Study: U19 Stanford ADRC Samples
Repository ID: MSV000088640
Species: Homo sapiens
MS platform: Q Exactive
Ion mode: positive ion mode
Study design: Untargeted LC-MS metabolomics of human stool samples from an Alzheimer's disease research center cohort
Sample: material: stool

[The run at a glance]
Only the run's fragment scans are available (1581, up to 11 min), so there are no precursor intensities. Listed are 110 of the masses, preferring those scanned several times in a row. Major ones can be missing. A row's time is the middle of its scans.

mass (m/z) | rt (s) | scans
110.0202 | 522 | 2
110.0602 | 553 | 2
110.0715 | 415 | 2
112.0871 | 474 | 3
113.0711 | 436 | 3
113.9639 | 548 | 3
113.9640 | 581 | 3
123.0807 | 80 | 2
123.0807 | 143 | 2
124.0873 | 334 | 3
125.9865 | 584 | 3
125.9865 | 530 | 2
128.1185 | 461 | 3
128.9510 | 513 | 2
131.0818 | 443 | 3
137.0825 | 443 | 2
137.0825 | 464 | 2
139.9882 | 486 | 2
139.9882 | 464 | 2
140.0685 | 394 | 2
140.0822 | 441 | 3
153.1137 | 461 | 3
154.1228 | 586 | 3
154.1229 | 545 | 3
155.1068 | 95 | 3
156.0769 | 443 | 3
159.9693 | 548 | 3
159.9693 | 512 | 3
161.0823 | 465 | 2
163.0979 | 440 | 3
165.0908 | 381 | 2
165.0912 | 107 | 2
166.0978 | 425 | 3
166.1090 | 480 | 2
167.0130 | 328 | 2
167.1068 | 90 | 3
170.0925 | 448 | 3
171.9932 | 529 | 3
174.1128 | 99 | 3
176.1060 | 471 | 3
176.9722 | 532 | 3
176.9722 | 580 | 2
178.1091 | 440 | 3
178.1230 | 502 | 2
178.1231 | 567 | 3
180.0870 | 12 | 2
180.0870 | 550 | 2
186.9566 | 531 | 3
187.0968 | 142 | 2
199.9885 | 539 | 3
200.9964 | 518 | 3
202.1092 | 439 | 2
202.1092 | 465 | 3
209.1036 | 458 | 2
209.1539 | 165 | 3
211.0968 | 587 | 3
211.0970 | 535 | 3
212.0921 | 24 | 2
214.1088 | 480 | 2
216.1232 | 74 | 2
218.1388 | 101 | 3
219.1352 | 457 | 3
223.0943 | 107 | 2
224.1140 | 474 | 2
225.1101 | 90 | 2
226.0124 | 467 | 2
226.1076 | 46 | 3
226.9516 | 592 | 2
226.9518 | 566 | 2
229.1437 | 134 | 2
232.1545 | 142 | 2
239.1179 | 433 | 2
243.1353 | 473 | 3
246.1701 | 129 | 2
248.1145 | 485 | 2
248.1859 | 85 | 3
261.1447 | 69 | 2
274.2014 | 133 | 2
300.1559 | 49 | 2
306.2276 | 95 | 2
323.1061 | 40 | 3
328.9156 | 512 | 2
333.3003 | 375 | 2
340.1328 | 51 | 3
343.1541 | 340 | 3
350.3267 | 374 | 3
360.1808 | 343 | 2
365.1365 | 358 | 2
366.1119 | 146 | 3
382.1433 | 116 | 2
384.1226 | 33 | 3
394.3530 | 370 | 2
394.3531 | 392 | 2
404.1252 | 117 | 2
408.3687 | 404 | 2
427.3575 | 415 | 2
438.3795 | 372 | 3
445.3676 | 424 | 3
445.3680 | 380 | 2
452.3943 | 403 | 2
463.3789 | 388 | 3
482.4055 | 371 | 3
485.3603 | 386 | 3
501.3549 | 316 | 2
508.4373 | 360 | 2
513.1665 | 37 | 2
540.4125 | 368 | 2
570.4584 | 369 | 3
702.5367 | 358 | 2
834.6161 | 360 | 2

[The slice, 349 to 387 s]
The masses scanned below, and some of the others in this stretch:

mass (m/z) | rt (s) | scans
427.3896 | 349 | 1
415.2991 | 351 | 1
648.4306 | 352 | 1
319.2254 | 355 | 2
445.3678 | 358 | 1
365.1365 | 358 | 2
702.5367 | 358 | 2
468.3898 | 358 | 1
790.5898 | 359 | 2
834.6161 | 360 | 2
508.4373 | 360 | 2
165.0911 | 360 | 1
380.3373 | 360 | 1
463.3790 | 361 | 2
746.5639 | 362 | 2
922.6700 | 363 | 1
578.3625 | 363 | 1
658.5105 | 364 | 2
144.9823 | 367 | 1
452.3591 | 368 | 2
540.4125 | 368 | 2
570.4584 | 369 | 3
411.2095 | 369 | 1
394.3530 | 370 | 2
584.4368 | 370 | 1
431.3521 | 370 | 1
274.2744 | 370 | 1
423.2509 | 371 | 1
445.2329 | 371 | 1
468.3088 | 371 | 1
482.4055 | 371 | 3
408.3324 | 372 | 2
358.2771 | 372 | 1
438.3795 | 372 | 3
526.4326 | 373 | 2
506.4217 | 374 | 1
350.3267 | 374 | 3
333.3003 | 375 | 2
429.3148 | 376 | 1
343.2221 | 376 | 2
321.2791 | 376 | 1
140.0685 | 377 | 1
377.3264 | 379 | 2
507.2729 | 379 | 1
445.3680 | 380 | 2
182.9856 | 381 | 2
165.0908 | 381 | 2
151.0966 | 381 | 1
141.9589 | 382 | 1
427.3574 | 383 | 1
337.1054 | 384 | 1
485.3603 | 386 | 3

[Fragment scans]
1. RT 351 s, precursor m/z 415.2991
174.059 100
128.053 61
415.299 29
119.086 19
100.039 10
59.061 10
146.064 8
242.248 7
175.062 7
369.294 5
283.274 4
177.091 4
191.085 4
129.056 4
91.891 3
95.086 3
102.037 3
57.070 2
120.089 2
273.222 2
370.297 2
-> Best ion formula, uncertain: C22H43N2O3S+.
Peaks: 415.299: precursor; 369.294: C21H41N2OS+ (loss of CH2O2); 283.274: C17H35N2O+ (loss of C5H8O2S); 242.248: C15H32NO+ (loss of C7H11NO2S); 177.091: C11H13O2+; 174.059: C7H12NO2S+; 146.064: C6H12NOS+; 128.053: C6H10NS+; 119.086: C9H11+; 100.039: C4H6NO2+; 59.061: C2H7N2+

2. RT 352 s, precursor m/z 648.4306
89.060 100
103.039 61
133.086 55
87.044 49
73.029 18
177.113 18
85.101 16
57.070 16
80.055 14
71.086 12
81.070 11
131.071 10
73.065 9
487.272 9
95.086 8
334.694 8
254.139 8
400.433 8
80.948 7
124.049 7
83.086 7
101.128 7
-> Ion C33H62NO11+, likely [M+NH4]+ of C33H58O11; structure open. This scan alone may not settle the call.
Chance of each structure for C33H58O11 [M+NH4]+: CCCCCCCCCc1ccc(OCCOCCOCCOCCOCCOCCOCCOCCOCC(=O)O)cc1 (in silico) (8%); CCC(C)CCC(CC)c1ccc(OCCOCCOCCOCCOCCOCCOCCOCCOCC(=O)O)cc1 (3%); not listed (89%)
Peaks: 254.139: C13H20NO4+; 177.113: C8H17O4+; 133.086: C6H13O3+; 131.071: C6H11O3+; 103.039: C4H7O3+; 95.086: C7H11+; 89.060: C4H9O2+; 87.044: C4H7O2+; 85.101: C6H13+; 83.086: C6H11+; 81.070: C6H9+; 73.065: C4H9O+; 73.029: C3H5O2+; 71.086: C5H11+; 57.070: C4H9+

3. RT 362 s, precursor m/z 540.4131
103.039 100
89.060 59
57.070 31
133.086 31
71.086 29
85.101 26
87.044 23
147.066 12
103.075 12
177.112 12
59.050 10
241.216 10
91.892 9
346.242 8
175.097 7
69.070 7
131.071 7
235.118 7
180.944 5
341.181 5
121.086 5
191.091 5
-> Tentatively CCCCCCCCCCCCCOCCOCCOCCOCCOCCOCCOCC(=O)O or a related isomer (C27H54O9, [M+NH4]+). Class: Carboxylic acids and derivatives.
Peaks: 341.181: C14H29O9+ (loss of C13H29N); 241.216: C15H29O2+; 235.118: C10H19O6+; 191.091: C8H15O5+; 177.112: C8H17O4+; 175.097: C8H15O4+; 147.066: C6H11O4+; 133.086: C6H13O3+; 131.071: C6H11O3+; 121.086: C5H13O3+; 103.075: C5H11O2+; 103.039: C4H7O3+; 89.060: C4H9O2+; 87.044: C4H7O2+; 85.101: C6H13+; 71.086: C5H11+; 69.070: C5H9+; 59.050: C3H7O+; 57.070: C4H9+

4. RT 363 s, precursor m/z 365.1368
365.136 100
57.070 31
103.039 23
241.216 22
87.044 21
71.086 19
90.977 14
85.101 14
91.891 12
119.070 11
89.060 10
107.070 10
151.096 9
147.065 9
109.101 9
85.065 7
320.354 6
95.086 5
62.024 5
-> Tentatively Di(propylene glycol) dibenzoate, CC(COCC(C)OC(=O)c1ccccc1)OC(=O)c1ccccc1 or a related isomer (C20H22O5, [M+Na]+). This ion alone may not settle the call.
Peaks: 365.136: precursor; 151.096: C6H15O4+; 147.065: C6H11O4+; 119.070: C5H11O3+; 109.101: C8H13+; 107.070: C4H11O3+; 103.039: C4H7O3+; 95.086: C7H11+; 87.044: C4H7O2+; 85.101: C6H13+; 85.065: C5H9O+; 71.086: C5H11+; 57.070: C4H9+

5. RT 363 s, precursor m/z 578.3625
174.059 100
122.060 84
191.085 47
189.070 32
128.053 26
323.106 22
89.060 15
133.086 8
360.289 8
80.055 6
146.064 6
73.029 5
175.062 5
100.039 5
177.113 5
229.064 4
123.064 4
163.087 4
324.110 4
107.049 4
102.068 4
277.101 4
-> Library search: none. Candidate ion formulas, none certain: C31H52N3O5S+, score 0.42. By mass alone: 133.086 C6H13O3+, 122.060 C7H8NO+, 89.060 C4H9O2+, 73.029 C3H5O2+.

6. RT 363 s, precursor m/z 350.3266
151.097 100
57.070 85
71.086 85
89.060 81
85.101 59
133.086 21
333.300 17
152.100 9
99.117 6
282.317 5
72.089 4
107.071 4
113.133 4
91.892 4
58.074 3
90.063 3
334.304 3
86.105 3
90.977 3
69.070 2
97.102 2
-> Tentatively 2-[2-(2-tridecoxyethoxy)ethoxy]ethanol, CCCCCCCCCCCCCOCCOCCOCCO or a related isomer (C19H40O4, [M+NH4]+).
Peaks: 333.300: C19H41O4+ (loss of NH3); 151.097: C6H15O4+ (loss of C13H29N); 99.117: C7H15+; 85.101: C6H13+; 71.086: C5H11+; 57.070: C4H9+

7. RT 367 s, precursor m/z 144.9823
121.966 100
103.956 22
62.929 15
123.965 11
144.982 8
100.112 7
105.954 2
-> Likely inorganic or metal-containing ion.

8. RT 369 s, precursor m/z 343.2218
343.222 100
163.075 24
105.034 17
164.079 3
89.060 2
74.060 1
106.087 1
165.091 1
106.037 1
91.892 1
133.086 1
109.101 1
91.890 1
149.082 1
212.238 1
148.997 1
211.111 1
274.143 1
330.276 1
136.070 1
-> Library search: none. Candidate ion formulas, none certain: C17H31N2O5+, score 0.24. By mass alone: 106.087 C4H12NO2+, 89.060 C4H9O2+, 74.060 C3H8NO+.

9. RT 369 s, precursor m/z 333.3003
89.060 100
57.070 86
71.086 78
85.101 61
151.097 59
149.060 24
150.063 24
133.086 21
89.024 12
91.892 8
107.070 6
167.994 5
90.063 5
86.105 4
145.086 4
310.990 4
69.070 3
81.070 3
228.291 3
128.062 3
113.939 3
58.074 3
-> Elutes with scan 6, and the two masses fit one molecule, C19H40O4, as [M+NH4]+ there and [M+H]+ here. Tentatively 2-[2-(2-tridecoxyethoxy)ethoxy]ethanol, CCCCCCCCCCCCCOCCOCCOCCO or a related isomer (C19H40O4, [M+H]+). Class: Organooxygen compounds.
Peaks: 151.097: C6H15O4+ (loss of C13H26); 107.070: C4H11O3+; 89.024: C3H5O3+; 85.101: C6H13+; 71.086: C5H11+; 57.070: C4H9+

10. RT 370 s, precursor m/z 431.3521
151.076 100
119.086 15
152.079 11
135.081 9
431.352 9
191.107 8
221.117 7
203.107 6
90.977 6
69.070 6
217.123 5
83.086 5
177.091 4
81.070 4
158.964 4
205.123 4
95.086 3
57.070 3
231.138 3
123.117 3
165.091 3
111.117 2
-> Composition C28H47O3+; not identified further. Class: Prenol lipids.
Peaks: 431.352: precursor; 221.117: C13H17O3+; 217.123: C14H17O2+; 203.107: C13H15O2+; 191.107: C12H15O2+; 177.091: C11H13O2+; 151.076: C9H11O2+; 135.081: C9H11O+; 119.086: C9H11+; 83.086: C6H11+; 81.070: C6H9+; 69.070: C5H9+

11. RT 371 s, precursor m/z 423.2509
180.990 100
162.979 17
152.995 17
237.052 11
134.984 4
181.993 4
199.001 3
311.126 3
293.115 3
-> Tentatively dibutyl 2-dibutoxyphosphorylbutanedioate, CCCCOC(=O)CC(C(=O)OCCCC)P(=O)(OCCCC)OCCCC (C20H39O7P, [M+H]+). Class: Organic phosphonic acids and derivatives.
Chance of each structure for C20H39O7P [M+H]+: dibutyl 2-dibutoxyphosphorylbutanedioate, CCCCOC(=O)CC(C(=O)OCCCC)P(=O)(OCCCC)OCCCC (64%); not listed (36%)
Peaks: 237.052: C8H14O6P+ (loss of C12H26O); 180.990: C4H6O6P+; 162.979: C4H4O5P+; 152.995: C3H6O5P+; 134.984: C3H4O4P+

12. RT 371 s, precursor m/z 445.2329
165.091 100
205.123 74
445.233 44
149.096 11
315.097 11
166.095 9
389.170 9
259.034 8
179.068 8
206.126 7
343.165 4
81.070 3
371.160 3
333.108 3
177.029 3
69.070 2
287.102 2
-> Elutes with scan 11, and together they fit one molecule, C20H39O7P, as [M+H]+ there and [M+Na]+ here. The ion is then C20H39NaO7P+.
Chance of each structure for C20H39O7P [M+Na]+: dibutyl 2-dibutoxyphosphorylbutanedioate, CCCCOC(=O)CC(C(=O)OCCCC)P(=O)(OCCCC)OCCCC (35%); CC(C)COC(=O)CC(C(=O)OCC(C)C)P(=O)(OCC(C)C)OCC(C)C (in silico) (4%); not listed (61%)
Peaks: 445.233: precursor; 389.170: C16H31NaO7P+ (loss of C4H8); 315.097: C12H21NaO6P+ (loss of C8H18O); 259.034: C8H13NaO6P+ (loss of C12H26O); 205.123: C13H17O2+; 179.068: C8H12NaO3+; 165.091: C10H13O2+; 149.096: C10H13O+

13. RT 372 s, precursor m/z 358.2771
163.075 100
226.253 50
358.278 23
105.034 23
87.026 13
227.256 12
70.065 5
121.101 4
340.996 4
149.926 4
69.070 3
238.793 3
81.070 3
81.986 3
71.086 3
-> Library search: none. Candidate ion formulas, none certain: C20H40NO2S+, score 0.69. Top candidate: [M+H]+ of C20H39NO2S. If C20H40NO2S+: peaks explained: 226.253 C15H32N+, 121.101 C9H13+, 105.034 C7H5O+, 87.026 C4H7S+, 70.065 C4H8N+.

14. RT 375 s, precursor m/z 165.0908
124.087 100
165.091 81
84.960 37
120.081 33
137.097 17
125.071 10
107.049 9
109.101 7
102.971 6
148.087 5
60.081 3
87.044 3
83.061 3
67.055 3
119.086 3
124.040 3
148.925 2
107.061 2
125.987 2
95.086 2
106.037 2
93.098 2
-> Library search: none. No formula scored well. Losses from the precursor: CO to 137.097. By mass alone: 137.097 C9H13O+, 125.071 C6H9N2O+, 124.087 C6H10N3+, 120.081 C8H10N+, 109.101 C8H13+, 107.049 C7H7O+. Possible markers: 120.081 (phenylalanine immonium).

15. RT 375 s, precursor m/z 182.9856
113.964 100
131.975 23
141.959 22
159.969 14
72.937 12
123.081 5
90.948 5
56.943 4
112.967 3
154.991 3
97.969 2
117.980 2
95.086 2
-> Likely inorganic or metal-containing ion.

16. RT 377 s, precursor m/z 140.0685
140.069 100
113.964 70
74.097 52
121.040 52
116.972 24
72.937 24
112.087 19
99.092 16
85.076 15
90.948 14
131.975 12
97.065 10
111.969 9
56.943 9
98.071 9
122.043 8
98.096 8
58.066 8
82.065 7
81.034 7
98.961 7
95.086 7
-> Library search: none. No formula scored well. By mass alone: 98.071 C4H8N3+, 58.066 C3H8N+.

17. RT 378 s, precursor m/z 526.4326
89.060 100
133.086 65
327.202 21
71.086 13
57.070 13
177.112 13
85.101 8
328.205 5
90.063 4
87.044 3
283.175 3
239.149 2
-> Tentatively CCCCCCCCCCCCCOCCOCCOCCOCCOCCOCCOCCO or a related isomer (C27H56O8, [M+NH4]+). Class: Organooxygen compounds.
Peaks: 327.202: C14H31O8+ (loss of C13H29N); 85.101: C6H13+; 71.086: C5H11+; 57.070: C4H9+

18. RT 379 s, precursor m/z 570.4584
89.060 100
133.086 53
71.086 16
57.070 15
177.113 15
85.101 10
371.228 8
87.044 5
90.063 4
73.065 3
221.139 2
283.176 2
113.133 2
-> Tentatively CCCCCCCCCCCCCOCCOCCOCCOCCOCCOCCOCCOCCO or a related isomer (C29H60O9, [M+NH4]+). Class: Organooxygen compounds.
Chance of each structure for C29H60O9 [M+NH4]+: CCCCCCCCCCCCCOCCOCCOCCOCCOCCOCCOCCOCCO (41%); CC(C)CCCCCCCCCCOCCOCCOCCOCCOCCOCCOCCOCCO (10%); not listed (49%)
Peaks: 371.228: C16H35O9+ (loss of C13H29N); 177.113: C8H17O4+; 133.086: C6H13O3+; 89.060: C4H9O2+; 87.044: C4H7O2+; 85.101: C6H13+; 71.086: C5H11+; 57.070: C4H9+

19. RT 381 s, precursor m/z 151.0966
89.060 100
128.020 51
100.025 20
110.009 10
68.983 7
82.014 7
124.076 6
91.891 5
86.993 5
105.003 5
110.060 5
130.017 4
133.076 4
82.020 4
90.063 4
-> Composition C6H15O4+; not identified further. Class: Organooxygen compounds. May be an in-source fragment.
Peaks: 89.060: C4H9O2+ (loss of C2H6O2)

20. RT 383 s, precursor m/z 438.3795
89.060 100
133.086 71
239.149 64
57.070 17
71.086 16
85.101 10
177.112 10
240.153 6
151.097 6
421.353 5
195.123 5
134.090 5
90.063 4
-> Ion C23H52NO6+, likely [M+NH4]+ of C23H48O6; structure open.
Chance of each structure for C23H48O6 [M+NH4]+: 2-[2-[2-[2-(2-tridecoxyethoxy)ethoxy]ethoxy]ethoxy]ethanol, CCCCCCCCCCCCCOCCOCCOCCOCCOCCO (13%); CCCCCCCCCCCC(C)OCCOCCOCCOCCOCCO (in silico) (8%); CCCCCCCC(CCCCC)OCCOCCOCCOCCOCCO (3%); not listed (76%)
Peaks: 421.353: C23H49O6+ (loss of NH3); 239.149: C10H23O6+ (loss of C13H29N); 195.123: C8H19O5+; 151.097: C6H15O4+; 85.101: C6H13+; 71.086: C5H11+; 57.070: C4H9+

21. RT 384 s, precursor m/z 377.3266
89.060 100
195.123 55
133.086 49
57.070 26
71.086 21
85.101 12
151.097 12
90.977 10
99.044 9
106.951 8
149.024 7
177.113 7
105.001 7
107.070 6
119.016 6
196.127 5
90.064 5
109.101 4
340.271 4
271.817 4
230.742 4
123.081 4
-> Tentatively 2-[2-[2-(2-tridecoxyethoxy)ethoxy]ethoxy]ethanol, CCCCCCCCCCCCCOCCOCCOCCOCCO or a related isomer (C21H44O5, [M+H]+). Class: Organooxygen compounds.
Peaks: 195.123: C8H19O5+ (loss of C13H26); 151.097: C6H15O4+; 107.070: C4H11O3+; 99.044: C5H7O2+; 85.101: C6H13+; 71.086: C5H11+; 57.070: C4H9+

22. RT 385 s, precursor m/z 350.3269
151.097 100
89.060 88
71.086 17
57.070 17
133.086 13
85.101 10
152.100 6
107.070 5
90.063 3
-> Tentatively 2-[2-(2-tridecoxyethoxy)ethoxy]ethanol, CCCCCCCCCCCCCOCCOCCOCCO or a related isomer (C19H40O4, [M+NH4]+).
Peaks: 151.097: C6H15O4+ (loss of C13H29N); 107.070: C4H11O3+; 85.101: C6H13+; 71.086: C5H11+; 57.070: C4H9+

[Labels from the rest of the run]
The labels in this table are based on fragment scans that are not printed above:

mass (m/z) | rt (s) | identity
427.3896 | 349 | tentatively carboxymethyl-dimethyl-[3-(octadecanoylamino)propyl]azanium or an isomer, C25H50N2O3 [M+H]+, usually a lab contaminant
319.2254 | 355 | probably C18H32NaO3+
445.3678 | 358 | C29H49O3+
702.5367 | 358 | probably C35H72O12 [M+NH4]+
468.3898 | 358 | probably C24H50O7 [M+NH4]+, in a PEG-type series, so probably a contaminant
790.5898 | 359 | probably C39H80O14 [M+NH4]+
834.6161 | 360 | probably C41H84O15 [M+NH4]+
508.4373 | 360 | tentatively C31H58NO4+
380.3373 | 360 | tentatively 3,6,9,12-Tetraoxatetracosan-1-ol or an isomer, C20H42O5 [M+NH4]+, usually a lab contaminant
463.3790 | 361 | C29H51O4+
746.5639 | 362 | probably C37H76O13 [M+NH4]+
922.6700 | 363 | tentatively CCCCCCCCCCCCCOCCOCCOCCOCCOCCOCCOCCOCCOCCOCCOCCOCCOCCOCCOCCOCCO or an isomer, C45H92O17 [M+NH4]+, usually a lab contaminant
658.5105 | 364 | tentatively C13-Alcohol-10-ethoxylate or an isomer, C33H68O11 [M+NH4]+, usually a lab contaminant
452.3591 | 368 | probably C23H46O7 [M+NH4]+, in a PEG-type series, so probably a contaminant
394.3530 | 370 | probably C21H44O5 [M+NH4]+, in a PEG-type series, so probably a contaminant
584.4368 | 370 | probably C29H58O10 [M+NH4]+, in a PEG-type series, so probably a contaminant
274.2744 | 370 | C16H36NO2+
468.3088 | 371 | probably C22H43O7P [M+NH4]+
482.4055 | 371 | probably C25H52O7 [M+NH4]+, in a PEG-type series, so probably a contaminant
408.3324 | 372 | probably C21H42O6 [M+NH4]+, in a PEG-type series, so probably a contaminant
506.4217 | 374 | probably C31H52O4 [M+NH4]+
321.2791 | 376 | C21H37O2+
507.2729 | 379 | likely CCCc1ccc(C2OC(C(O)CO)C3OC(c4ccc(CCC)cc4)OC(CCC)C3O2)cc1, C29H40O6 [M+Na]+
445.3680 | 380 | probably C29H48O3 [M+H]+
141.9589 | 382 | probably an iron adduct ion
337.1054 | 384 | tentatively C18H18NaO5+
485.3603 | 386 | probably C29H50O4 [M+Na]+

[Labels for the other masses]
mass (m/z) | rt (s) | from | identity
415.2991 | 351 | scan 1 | tentatively C22H43N2O3S+
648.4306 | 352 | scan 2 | probably C33H58O11 [M+NH4]+
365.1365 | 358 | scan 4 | tentatively Di(propylene glycol) dibenzoate or an isomer, C20H22O5 [M+Na]+, usually a lab contaminant
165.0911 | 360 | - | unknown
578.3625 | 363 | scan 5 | unknown
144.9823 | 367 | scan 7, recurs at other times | probably an inorganic or metal-containing ion (perhaps background, or a peak's tail)
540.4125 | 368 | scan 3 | tentatively CCCCCCCCCCCCCOCCOCCOCCOCCOCCOCCOCC(=O)O or an isomer, C27H54O9 [M+NH4]+, usually a lab contaminant
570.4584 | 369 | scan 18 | tentatively CCCCCCCCCCCCCOCCOCCOCCOCCOCCOCCOCCOCCO or an isomer, C29H60O9 [M+NH4]+, usually a lab contaminant
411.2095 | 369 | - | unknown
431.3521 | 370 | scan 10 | C28H47O3+
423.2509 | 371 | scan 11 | tentatively dibutyl 2-dibutoxyphosphorylbutanedioate, C20H39O7P [M+H]+, usually a lab contaminant
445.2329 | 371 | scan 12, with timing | probably [M+Na]+ of the molecule that gives 423.2509 (tentatively dibutyl 2-dibutoxyphosphorylbutanedioate), usually a lab contaminant
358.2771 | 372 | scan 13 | unknown
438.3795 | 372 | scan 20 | probably C23H48O6 [M+NH4]+, in a PEG-type series, so probably a contaminant
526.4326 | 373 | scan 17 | tentatively CCCCCCCCCCCCCOCCOCCOCCOCCOCCOCCOCCO or an isomer, C27H56O8 [M+NH4]+, usually a lab contaminant
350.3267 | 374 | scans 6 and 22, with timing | probably [M+NH4]+ of the molecule that gives 333.3003 (tentatively 2-[2-(2-tridecoxyethoxy)ethoxy]ethanol or an isomer), usually a lab contaminant
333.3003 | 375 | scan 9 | tentatively 2-[2-(2-tridecoxyethoxy)ethoxy]ethanol or an isomer, C19H40O4 [M+H]+, usually a lab contaminant
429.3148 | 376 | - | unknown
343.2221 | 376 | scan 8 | unknown
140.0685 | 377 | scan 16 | unknown
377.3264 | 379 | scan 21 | tentatively 2-[2-[2-(2-tridecoxyethoxy)ethoxy]ethoxy]ethanol or an isomer, C21H44O5 [M+H]+, usually a lab contaminant
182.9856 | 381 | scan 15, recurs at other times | probably an inorganic or metal-containing ion (perhaps background, or a peak's tail)
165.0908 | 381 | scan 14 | unknown
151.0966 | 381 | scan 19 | C6H15O4+
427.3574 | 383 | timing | probably [M+H-H2O]+ of the molecule that gives 445.3680 (C29H48O3)

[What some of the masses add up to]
- At 371 s, 2 masses probably come from one molecule, tentatively dibutyl 2-dibutoxyphosphorylbutanedioate (C20H39O7P), usually a lab contaminant: 423.2509 [M+H]+ and 445.2329 [M+Na]+.
- At 375 s, 2 masses probably come from one molecule, tentatively 2-[2-(2-tridecoxyethoxy)ethoxy]ethanol or an isomer (C19H40O4), usually a lab contaminant: 333.3003 [M+H]+ and 350.3267 [M+NH4]+.
- At 380 s, 2 masses probably come from one molecule, C29H48O3: 445.3680 [M+H]+ and 427.3574 [M+H-H2O]+.